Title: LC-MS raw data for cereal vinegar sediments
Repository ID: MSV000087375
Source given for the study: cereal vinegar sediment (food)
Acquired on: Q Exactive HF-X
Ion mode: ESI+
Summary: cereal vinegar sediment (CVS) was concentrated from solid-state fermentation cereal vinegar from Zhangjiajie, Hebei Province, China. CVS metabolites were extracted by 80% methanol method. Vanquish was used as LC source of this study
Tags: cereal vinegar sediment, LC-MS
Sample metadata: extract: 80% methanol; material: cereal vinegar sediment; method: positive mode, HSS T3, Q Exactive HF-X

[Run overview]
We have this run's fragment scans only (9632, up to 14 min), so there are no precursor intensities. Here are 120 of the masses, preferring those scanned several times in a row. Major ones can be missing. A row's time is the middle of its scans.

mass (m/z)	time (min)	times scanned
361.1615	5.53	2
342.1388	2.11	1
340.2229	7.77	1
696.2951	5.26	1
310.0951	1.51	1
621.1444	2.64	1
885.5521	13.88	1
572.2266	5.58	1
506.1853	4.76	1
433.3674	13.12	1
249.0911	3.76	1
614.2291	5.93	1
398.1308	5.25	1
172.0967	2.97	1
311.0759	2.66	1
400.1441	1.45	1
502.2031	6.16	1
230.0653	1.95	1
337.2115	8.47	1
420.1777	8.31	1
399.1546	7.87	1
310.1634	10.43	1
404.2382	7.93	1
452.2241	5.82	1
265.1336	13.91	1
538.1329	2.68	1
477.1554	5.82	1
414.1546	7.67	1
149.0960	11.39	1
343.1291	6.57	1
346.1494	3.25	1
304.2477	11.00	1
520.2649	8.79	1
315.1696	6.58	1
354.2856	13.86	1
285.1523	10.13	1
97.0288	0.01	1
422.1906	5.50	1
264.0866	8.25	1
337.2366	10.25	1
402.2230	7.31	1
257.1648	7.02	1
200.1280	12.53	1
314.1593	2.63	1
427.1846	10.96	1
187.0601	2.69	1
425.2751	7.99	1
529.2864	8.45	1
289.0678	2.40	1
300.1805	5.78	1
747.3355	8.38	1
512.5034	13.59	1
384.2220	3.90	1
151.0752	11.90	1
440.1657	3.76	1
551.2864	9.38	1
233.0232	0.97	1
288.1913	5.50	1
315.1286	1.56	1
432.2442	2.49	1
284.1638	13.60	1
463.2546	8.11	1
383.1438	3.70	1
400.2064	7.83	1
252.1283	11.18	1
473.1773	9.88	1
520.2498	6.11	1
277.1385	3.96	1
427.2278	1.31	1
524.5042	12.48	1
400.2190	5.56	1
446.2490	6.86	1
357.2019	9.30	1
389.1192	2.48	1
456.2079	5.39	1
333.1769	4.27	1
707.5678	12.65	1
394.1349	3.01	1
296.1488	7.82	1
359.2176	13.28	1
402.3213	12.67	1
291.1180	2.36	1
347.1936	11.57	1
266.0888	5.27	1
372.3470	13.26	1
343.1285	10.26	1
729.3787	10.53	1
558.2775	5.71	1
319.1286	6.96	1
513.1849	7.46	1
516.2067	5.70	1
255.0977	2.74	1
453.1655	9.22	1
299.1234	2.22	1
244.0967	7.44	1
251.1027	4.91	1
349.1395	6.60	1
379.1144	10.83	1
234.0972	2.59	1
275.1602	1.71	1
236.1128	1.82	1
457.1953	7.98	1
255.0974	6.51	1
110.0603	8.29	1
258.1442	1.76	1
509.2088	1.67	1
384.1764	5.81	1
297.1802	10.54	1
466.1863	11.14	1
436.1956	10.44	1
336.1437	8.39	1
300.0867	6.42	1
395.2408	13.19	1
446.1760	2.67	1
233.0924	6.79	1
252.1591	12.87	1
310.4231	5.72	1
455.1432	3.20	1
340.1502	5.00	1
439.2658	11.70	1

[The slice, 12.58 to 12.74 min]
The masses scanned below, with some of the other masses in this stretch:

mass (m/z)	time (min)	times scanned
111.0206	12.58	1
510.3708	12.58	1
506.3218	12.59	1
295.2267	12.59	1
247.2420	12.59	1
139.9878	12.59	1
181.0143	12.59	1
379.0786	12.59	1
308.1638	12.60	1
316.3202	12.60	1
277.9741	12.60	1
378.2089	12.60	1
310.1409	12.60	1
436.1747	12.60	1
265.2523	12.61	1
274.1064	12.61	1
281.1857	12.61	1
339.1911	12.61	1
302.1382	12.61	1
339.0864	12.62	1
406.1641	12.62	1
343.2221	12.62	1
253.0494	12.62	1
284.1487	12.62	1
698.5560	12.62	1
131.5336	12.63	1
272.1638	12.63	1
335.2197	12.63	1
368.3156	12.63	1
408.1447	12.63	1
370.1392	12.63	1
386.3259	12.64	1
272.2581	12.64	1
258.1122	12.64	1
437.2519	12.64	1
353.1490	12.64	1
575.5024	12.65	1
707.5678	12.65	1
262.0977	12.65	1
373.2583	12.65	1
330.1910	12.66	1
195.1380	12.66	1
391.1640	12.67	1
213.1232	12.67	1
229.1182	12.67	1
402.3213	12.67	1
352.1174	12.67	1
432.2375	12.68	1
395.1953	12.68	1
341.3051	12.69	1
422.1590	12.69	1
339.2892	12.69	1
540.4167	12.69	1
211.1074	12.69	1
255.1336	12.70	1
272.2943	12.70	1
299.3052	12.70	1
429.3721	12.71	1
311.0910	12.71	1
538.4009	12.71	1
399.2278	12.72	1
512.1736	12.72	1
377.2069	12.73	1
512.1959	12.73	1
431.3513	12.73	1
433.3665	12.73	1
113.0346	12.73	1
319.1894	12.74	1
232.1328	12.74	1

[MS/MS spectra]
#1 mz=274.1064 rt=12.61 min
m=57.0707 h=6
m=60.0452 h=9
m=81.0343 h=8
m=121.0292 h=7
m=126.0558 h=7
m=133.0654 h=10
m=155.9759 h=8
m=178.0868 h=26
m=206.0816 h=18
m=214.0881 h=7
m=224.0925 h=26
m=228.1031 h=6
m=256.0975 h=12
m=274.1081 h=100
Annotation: Best ion formula, uncertain: C15H16NO4+. A better scan would help confirm this. Confidence 0.55.
Annotated peaks:
  57.0707: C4H9+
  60.0452: C2H6NO+
  81.0343: C5H5O+
  121.0292: C7H5O2+
  126.0558: C6H8NO2+
  133.0654: C9H9O+
  178.0868: C10H12NO2+
  206.0816: C11H12NO3+
  214.0881: C13H12NO2+
  224.0925: C11H14NO4+
  228.1031: C14H14NO2+
  256.0975: C15H14NO3+
  274.1081: C15H16NO4+ (precursor)

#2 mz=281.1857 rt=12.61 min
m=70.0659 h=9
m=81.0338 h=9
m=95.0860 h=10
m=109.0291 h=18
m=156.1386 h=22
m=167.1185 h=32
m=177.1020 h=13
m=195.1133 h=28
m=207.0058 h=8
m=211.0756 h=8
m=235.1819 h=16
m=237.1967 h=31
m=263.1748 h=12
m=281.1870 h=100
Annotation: Ion formula C15H25N2O3+; adduct and structure open. Confidence 0.99.
Annotated peaks:
  70.0659: C4H8N+
  81.0338: C5H5O+
  95.0860: C7H11+
  109.0291: C6H5O2+
  156.1386: C9H18NO+
  167.1185: C9H15N2O+
  195.1133: C10H15N2O2+
  235.1819: C14H23N2O+
  237.1967: C14H25N2O+
  281.1870: C15H25N2O3+ (precursor)

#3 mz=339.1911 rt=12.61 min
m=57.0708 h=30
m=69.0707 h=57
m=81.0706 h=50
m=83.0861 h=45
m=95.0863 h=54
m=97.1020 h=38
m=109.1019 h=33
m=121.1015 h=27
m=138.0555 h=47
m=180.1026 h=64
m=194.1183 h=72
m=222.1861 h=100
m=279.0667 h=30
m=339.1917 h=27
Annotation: Candidate ion formulas, none certain: C17H27N2O5+, score 0.52. If right, neutral C17H26N2O5, [M+H]+. Assuming C17H27N2O5+: assigned product ions: 222.1861 C14H24NO+, 194.1183 C11H16NO2+, 180.1026 C10H14NO2+, 138.0555 C7H8NO2+, 121.1015 C9H13+, 109.1019 C8H13+, 97.1020 C7H13+, 95.0863 C7H11+, 83.0861 C6H11+, 81.0706 C6H9+, 69.0707 C5H9+, 57.0708 C4H9+. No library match.

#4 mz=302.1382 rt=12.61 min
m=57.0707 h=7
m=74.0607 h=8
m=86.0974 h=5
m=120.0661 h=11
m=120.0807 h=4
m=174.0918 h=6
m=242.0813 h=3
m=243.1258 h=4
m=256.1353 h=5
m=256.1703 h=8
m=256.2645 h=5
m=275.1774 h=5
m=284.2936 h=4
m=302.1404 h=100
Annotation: Ion formula C17H20NO4+; adduct and structure open. Confidence 0.99.
Annotated peaks:
  57.0707: C4H9+
  74.0607: C3H8NO+
  86.0974: C5H12N+
  120.0661: C4H10NO3+
  120.0807: C8H10N+
  174.0918: C11H12NO+
  243.1258: C15H17NO2+•
  256.1353: C16H18NO2+
  302.1404: C17H20NO4+ (precursor)

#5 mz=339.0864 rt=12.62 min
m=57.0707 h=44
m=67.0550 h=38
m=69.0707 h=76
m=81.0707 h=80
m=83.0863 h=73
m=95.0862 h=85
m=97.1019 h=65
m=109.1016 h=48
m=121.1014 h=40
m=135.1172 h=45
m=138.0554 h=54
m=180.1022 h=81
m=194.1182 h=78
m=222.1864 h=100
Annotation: Best ion formula, uncertain: C19H15O6+.

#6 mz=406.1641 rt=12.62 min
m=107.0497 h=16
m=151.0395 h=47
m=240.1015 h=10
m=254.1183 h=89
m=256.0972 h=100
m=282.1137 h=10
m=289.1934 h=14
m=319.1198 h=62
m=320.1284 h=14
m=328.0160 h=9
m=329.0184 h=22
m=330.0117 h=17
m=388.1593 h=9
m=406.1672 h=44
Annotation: Fragments with one fitting formula: 107.0497 C7H7O+. Formula: undetermined. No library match.

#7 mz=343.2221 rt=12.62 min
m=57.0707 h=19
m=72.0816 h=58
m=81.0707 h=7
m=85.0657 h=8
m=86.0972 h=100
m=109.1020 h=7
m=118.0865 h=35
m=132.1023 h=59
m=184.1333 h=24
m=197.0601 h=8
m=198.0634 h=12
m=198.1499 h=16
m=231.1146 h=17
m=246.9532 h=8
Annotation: Likely formula C17H30N2O5 ([M+H]+, ion C17H31N2O5+). Confidence 0.98. Class: Carboxylic acids and derivatives.
Annotated peaks:
  57.0707: C4H9+
  72.0816: C4H10N+
  81.0707: C6H9+
  85.0657: C5H9O+
  86.0972: C5H12N+
  109.1020: C8H13+
  118.0865: C5H12NO2+
  132.1023: C6H14NO2+
  184.1333: C10H18NO2+
  198.1499: C11H20NO2+

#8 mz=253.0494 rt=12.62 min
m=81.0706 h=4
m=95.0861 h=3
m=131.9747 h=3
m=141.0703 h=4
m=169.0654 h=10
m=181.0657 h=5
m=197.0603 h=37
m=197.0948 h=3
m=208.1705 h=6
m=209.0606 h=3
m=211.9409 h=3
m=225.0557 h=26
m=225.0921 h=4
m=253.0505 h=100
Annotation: Likely formula C15H8O4 ([M+H]+, ion C15H9O4+). Confidence 0.79.
Annotated peaks:
  169.0654: C12H9O+
  181.0657: C13H9O+
  197.0603: C13H9O2+
  209.0606: C14H9O2+
  225.0557: C14H9O3+
  253.0505: C15H9O4+ (precursor)

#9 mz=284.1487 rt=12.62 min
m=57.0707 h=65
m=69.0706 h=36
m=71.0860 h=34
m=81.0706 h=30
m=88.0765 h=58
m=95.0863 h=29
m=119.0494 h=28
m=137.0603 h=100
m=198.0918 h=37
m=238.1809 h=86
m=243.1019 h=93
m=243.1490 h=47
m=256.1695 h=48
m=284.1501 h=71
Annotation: Mass differences fit C8H13NO5 to 81.0706. Fragments with one fitting formula: 95.0863 C7H11+, 88.0765 C4H10NO+, 81.0706 C6H9+, 71.0860 C5H11+, 69.0706 C5H9+. Formula: undetermined. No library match.

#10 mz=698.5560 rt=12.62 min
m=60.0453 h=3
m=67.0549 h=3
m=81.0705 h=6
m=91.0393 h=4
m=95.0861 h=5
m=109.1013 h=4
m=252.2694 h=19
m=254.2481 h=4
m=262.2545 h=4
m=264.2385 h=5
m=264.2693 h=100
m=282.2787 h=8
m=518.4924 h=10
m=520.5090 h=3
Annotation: hexosylceramide; HexCer 18:1;O2/16:1; C40H75NO8; [M+H]+. Double-bond positions are not determined.
Annotated peaks:
  81.0705: C6H9+
  95.0861: C7H11+
  109.1013: C8H13+
  252.2694: C17H34N+
  264.2693: C18H34N+

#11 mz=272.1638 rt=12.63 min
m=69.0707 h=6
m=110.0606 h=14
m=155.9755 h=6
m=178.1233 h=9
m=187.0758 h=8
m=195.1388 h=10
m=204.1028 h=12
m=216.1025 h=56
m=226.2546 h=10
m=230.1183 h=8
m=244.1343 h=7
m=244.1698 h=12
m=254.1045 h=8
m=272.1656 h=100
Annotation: Ion formula C17H22NO2+; adduct and structure open. Confidence 0.98.
Annotated peaks:
  69.0707: C5H9+
  110.0606: C6H8NO+
  178.1233: C11H16NO+
  187.0758: C12H11O2+
  195.1388: C12H19O2+
  204.1028: C12H14NO2+
  216.1025: C13H14NO2+
  230.1183: C14H16NO2+
  244.1343: C15H18NO2+
  244.1698: C16H22NO+
  272.1656: C17H22NO2+ (precursor)

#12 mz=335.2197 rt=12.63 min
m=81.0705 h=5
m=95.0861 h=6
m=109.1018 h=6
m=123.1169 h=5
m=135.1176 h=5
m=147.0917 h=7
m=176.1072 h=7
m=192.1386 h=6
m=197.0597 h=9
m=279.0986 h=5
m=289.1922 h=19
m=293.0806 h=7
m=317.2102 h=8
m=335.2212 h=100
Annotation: Mass differences fit H2O to 317.2102. Fragments with one fitting formula: 135.1176 C10H15+, 123.1169 C9H15+, 109.1018 C8H13+, 95.0861 C7H11+, 81.0705 C6H9+. Formula: undetermined. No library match.

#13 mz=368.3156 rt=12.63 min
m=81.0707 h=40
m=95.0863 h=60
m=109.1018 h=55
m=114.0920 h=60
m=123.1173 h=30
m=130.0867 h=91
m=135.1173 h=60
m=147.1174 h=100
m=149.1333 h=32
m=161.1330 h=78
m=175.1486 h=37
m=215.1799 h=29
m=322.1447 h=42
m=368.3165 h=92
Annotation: Ion formula C22H42NO3+; adduct and structure open. Confidence 0.95.
Annotated peaks:
  81.0707: C6H9+
  95.0863: C7H11+
  109.1018: C8H13+
  114.0920: C6H12NO+
  123.1173: C9H15+
  130.0867: C6H12NO2+
  135.1173: C10H15+
  147.1174: C11H15+
  149.1333: C11H17+
  161.1330: C12H17+
  175.1486: C13H19+
  368.3165: C22H42NO3+ (precursor)

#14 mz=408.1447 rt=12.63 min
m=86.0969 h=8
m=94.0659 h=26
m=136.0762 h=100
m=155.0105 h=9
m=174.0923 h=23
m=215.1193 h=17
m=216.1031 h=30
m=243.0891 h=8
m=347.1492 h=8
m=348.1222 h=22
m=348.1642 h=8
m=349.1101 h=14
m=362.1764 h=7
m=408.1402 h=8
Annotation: Fragments with one fitting formula: 136.0762 C8H10NO+, 94.0659 C6H8N+, 86.0969 C5H12N+. Formula: undetermined. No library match.

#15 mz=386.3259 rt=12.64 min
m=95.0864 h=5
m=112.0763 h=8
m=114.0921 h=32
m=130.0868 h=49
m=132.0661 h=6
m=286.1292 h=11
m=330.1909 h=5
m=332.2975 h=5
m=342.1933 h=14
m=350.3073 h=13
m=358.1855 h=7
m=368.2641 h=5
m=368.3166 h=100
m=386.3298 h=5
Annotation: Ion formula C22H44NO4+; adduct and structure open. Confidence 0.98.
Annotated peaks:
  95.0864: C7H11+
  112.0763: C6H10NO+
  114.0921: C6H12NO+
  130.0868: C6H12NO2+
  132.0661: C5H10NO3+
  350.3073: C22H40NO2+
  368.3166: C22H42NO3+
  386.3298: C22H44NO4+ (precursor)

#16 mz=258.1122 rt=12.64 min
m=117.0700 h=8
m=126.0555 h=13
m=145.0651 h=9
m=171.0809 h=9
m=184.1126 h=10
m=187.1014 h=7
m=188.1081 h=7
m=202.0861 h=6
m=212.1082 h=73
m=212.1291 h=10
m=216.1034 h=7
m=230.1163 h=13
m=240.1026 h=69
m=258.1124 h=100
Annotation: Ion formula C15H16NO3+; adduct and structure open. Confidence 0.99.
Annotated peaks:
  117.0700: C9H9+
  126.0555: C6H8NO2+
  145.0651: C10H9O+
  171.0809: C12H11O+
  184.1126: C13H14N+
  188.1081: C12H14NO+
  212.1082: C14H14NO+
  216.1034: C13H14NO2+
  240.1026: C15H14NO2+
  258.1124: C15H16NO3+ (precursor)

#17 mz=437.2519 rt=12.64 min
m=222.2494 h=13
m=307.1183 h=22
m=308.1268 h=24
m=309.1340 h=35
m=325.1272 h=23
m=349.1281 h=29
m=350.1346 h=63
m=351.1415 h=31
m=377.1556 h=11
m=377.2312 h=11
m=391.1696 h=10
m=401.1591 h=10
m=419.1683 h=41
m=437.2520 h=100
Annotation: Formula: undetermined. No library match.

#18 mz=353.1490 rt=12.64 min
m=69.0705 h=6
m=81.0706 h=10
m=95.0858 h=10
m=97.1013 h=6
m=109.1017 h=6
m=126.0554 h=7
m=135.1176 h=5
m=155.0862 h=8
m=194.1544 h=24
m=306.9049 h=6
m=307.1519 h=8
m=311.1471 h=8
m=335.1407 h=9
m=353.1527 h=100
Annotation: Best ion formula, uncertain: C20H21N2O4+. Confidence 0.53.
Chance of each structure for C20H20N2O4 [M+H]+:
  CCc1cc(-c2[nH]nc(C)c2-c2ccc3c(c2)OCCO3)c(O)cc1O: 0.39
  something else: 0.61
Annotated peaks:
  69.0705: C5H9+
  81.0706: C6H9+
  95.0858: C7H11+
  97.1013: C7H13+
  109.1017: C8H13+
  126.0554: C6H8NO2+
  135.1176: C10H15+
  155.0862: C12H11+
  335.1407: C20H19N2O3+
  353.1527: C20H21N2O4+ (precursor)

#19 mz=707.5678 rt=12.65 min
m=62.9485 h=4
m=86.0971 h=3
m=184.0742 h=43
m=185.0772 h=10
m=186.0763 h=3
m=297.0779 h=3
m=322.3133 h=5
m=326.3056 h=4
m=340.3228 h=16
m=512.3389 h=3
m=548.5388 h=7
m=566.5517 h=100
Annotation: Ion formula C38H80N2O7P+; adduct and structure open. Confidence 0.92.
Annotated peaks:
  184.0742: C5H15NO4P+
  340.3228: C21H42NO2+
  566.5517: C36H72NO3+

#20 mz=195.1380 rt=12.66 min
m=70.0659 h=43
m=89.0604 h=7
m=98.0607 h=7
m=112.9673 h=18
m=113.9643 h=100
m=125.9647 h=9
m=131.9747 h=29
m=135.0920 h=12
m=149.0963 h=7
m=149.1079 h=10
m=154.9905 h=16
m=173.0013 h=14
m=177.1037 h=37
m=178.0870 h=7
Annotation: Fragments with one fitting formula: 149.1079 C9H13N2+, 149.0963 C10H13O+, 135.0920 C8H11N2+, 89.0604 C4H9O2+. Formula: undetermined. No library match.

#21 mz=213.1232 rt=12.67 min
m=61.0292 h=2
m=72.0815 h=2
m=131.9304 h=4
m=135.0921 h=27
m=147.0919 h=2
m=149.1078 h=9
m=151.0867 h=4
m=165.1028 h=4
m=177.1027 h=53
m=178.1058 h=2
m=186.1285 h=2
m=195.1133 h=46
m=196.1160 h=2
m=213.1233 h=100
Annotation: Likely formula C10H16N2O3 ([M+H]+, ion C10H17N2O3+). Confidence 0.99. Class: Diazines.
Chance of each structure for C10H16N2O3 [M+H]+:
  Cc1cnc(C)c(CC(O)C(O)CO)n1 (in silico): 0.08
  4-(5,6-dimethylpyrazin-2-yl)butane-1,2,3-triol, Cc1ncc(CC(O)C(O)CO)nc1C: 0.07
  Cc1cnc(CC(O)C(O)CO)c(C)n1 (in silico): 0.04
  something else: 0.81
Annotated peaks:
  72.0815: C4H10N+
  135.0921: C8H11N2+
  147.0919: C9H11N2+
  149.1078: C9H13N2+
  151.0867: C8H11N2O+
  165.1028: C9H13N2O+
  177.1027: C10H13N2O+
  195.1133: C10H15N2O2+
  213.1233: C10H17N2O3+ (precursor)

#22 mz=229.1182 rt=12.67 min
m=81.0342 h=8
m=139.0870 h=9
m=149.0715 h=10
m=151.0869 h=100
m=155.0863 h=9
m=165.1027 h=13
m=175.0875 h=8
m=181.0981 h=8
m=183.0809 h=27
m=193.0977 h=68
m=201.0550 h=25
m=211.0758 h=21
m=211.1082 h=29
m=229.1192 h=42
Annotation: Likely formula C10H16N2O4 ([M+H]+, ion C10H17N2O4+). Confidence 0.98. Class: Diazines.
Annotated peaks:
  81.0342: C5H5O+
  139.0870: C7H11N2O+
  149.0715: C8H9N2O+
  151.0869: C8H11N2O+
  165.1027: C9H13N2O+
  175.0875: C10H11N2O+
  181.0981: C9H13N2O2+
  193.0977: C10H13N2O2+
  211.1082: C10H15N2O3+
  229.1192: C10H17N2O4+ (precursor)

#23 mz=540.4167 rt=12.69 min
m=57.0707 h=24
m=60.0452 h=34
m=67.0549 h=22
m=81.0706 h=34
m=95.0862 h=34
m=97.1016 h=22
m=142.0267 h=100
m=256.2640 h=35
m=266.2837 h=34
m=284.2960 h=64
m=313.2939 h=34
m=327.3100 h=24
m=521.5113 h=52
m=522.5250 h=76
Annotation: Best ion formula, uncertain: C31H59NO4P+. Confidence 0.53.
Chance of each structure for C31H58NO4P [M+H]+:
  CCC(CCC(C)C1CCC2C3CCC4CC(OP(=O)(O)OCCN)CCC4(C)C3CCC12C)C(C)C: 0.14
  something else: 0.86
Annotated peaks:
  57.0707: C4H9+
  60.0452: C2H6NO+
  67.0549: C5H7+
  81.0706: C6H9+
  95.0862: C7H11+
  97.1016: C7H13+
  142.0267: C2H9NO4P+
  256.2640: C16H34NO+
  284.2960: C18H38NO+

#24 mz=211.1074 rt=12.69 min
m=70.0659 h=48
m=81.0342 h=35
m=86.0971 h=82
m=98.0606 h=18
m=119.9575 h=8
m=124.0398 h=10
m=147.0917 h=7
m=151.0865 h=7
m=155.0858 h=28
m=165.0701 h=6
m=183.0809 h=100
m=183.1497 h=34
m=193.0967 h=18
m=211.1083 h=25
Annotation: Likely formula C10H14N2O3 ([M+H]+, ion C10H15N2O3+). Confidence 0.78.
Annotated peaks:
  70.0659: C4H8N+
  81.0342: C5H5O+
  86.0971: C5H12N+
  98.0606: C5H8NO+
  124.0398: C6H6NO2+
  147.0917: C9H11N2+
  151.0865: C8H11N2O+
  211.1083: C10H15N2O3+ (precursor)

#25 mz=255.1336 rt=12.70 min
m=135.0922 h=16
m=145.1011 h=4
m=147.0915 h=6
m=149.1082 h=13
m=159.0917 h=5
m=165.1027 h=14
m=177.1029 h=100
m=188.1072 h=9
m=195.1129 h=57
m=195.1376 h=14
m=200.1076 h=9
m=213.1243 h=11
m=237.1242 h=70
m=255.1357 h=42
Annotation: Likely formula C12H18N2O4 ([M+H]+, ion C12H19N2O4+). Confidence 0.94.
Annotated peaks:
  135.0922: C8H11N2+
  145.1011: C11H13+
  147.0915: C9H11N2+
  149.1082: C9H13N2+
  159.0917: C10H11N2+
  165.1027: C9H13N2O+
  177.1029: C10H13N2O+
  195.1129: C10H15N2O2+
  213.1243: C10H17N2O3+
  237.1242: C12H17N2O3+
  255.1357: C12H19N2O4+ (precursor)

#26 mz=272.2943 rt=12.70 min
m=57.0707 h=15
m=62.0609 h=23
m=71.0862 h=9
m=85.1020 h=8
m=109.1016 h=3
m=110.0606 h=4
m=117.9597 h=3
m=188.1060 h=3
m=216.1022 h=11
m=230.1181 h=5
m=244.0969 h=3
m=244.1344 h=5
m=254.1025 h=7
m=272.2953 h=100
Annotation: Likely formula C17H37NO ([M+H]+, ion C17H38NO+). Confidence 0.94.
Annotated peaks:
  57.0707: C4H9+
  62.0609: C2H8NO+
  71.0862: C5H11+
  85.1020: C6H13+
  109.1016: C8H13+
  272.2953: C17H38NO+ (precursor)

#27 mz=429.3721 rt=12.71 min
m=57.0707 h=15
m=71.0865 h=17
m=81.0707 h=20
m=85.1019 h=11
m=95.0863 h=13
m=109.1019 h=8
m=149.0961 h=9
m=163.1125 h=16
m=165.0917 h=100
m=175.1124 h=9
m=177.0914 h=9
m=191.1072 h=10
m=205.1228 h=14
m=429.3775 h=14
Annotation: Ion formula C29H49O2+; adduct and structure open. Confidence 0.99. Class: Prenol lipids.
Chance of each structure:
  Cc1c(C)c2c(c(C)c1O)C=CC(C)(CCCC(C)CCCC(C)CCCC(C)C)O2 as [M+H]+: 0.12
  Tocopherylquinone, CC1=C(C)C(=O)C(CCC(C)(O)CCCC(C)CCCC(C)CCCC(C)C)=C(C)C1=O as [M+H-H2O]+: 0.09
  Cc1c(C)c2c(c(C)c1O)CCC(C)(CCCC(C)CCCC(C)CCCC(C)(C)O)O2 as [M+H-H2O]+: 0.04
  13-hydroxy-alpha-tocopherol, Cc1c(C)c2c(c(C)c1O)CCC(C)(CCCC(C)CCCC(C)CCCC(C)CO)O2 as [M+H-H2O]+: 0.03
  something else: 0.72
Annotated peaks:
  57.0707: C4H9+
  71.0865: C5H11+
  81.0707: C6H9+
  85.1019: C6H13+
  95.0863: C7H11+
  109.1019: C8H13+
  149.0961: C10H13O+
  163.1125: C11H15O+
  165.0917: C10H13O2+
  175.1124: C12H15O+
  177.0914: C11H13O2+
  191.1072: C12H15O2+
  205.1228: C13H17O2+
  429.3775: C29H49O2+ (precursor)

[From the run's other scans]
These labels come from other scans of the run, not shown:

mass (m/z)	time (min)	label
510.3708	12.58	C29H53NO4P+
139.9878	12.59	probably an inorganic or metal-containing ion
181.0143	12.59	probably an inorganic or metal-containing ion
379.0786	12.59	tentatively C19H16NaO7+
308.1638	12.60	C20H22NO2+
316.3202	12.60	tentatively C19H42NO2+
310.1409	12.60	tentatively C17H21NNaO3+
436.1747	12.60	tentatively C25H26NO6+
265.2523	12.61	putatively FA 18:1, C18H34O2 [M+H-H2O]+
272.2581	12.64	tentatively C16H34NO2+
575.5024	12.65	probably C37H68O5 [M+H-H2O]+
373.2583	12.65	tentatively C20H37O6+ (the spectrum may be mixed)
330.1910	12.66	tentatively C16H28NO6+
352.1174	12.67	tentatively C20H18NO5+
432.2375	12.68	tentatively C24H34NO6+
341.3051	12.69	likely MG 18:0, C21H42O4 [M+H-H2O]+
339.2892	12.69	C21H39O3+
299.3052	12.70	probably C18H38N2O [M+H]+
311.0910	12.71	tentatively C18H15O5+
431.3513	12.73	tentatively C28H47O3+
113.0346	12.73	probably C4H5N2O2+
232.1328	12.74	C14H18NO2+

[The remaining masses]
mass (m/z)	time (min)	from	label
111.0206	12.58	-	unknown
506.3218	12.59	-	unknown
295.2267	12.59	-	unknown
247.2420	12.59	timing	probably [M+H-2H2O]+ of the molecule that gives 265.2523 (putatively FA 18:1)
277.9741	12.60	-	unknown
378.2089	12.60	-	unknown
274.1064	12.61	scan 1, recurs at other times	tentatively C15H16NO4+ (perhaps background, or a peak's tail)
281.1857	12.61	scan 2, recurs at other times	C15H25N2O3+ (perhaps background, or a peak's tail)
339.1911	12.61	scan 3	unknown
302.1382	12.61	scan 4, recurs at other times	C17H20NO4+ (perhaps background, or a peak's tail)
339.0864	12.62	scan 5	tentatively C19H15O6+
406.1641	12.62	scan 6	unknown
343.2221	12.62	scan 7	probably C17H30N2O5 [M+H]+
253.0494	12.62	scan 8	probably C15H8O4 [M+H]+
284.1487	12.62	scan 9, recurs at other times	unknown (perhaps background, or a peak's tail)
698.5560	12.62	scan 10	HexCer 18:1;O2/16:1, C40H75NO8 [M+H]+
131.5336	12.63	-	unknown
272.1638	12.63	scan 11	C17H22NO2+
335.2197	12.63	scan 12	unknown
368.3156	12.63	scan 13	C22H42NO3+
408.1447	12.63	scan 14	unknown
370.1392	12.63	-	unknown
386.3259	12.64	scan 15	C22H44NO4+
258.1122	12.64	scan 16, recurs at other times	C15H16NO3+ (perhaps background, or a peak's tail)
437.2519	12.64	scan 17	unknown
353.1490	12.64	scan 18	tentatively C20H21N2O4+
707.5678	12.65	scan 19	C38H80N2O7P+
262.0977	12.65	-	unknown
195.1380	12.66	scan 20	unknown
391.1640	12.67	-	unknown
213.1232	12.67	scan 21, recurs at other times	probably C10H16N2O3 [M+H]+ (perhaps background, or a peak's tail)
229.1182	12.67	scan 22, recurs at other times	probably C10H16N2O4 [M+H]+ (perhaps background, or a peak's tail)
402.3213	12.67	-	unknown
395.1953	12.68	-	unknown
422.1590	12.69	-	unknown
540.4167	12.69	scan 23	tentatively C31H59NO4P+
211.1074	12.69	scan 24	probably C10H14N2O3 [M+H]+
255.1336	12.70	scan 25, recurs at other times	probably C12H18N2O4 [M+H]+ (perhaps background, or a peak's tail)
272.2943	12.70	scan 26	probably C17H37NO [M+H]+
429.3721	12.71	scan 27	C29H49O2+
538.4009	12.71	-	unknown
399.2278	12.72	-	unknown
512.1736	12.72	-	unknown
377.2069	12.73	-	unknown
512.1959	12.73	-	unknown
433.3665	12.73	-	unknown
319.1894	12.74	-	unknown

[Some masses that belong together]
- At 12.61 min, 2 masses probably come from one molecule, putatively FA 18:1 (C18H34O2): 265.2523 [M+H-H2O]+ and 247.2420 [M+H-2H2O]+.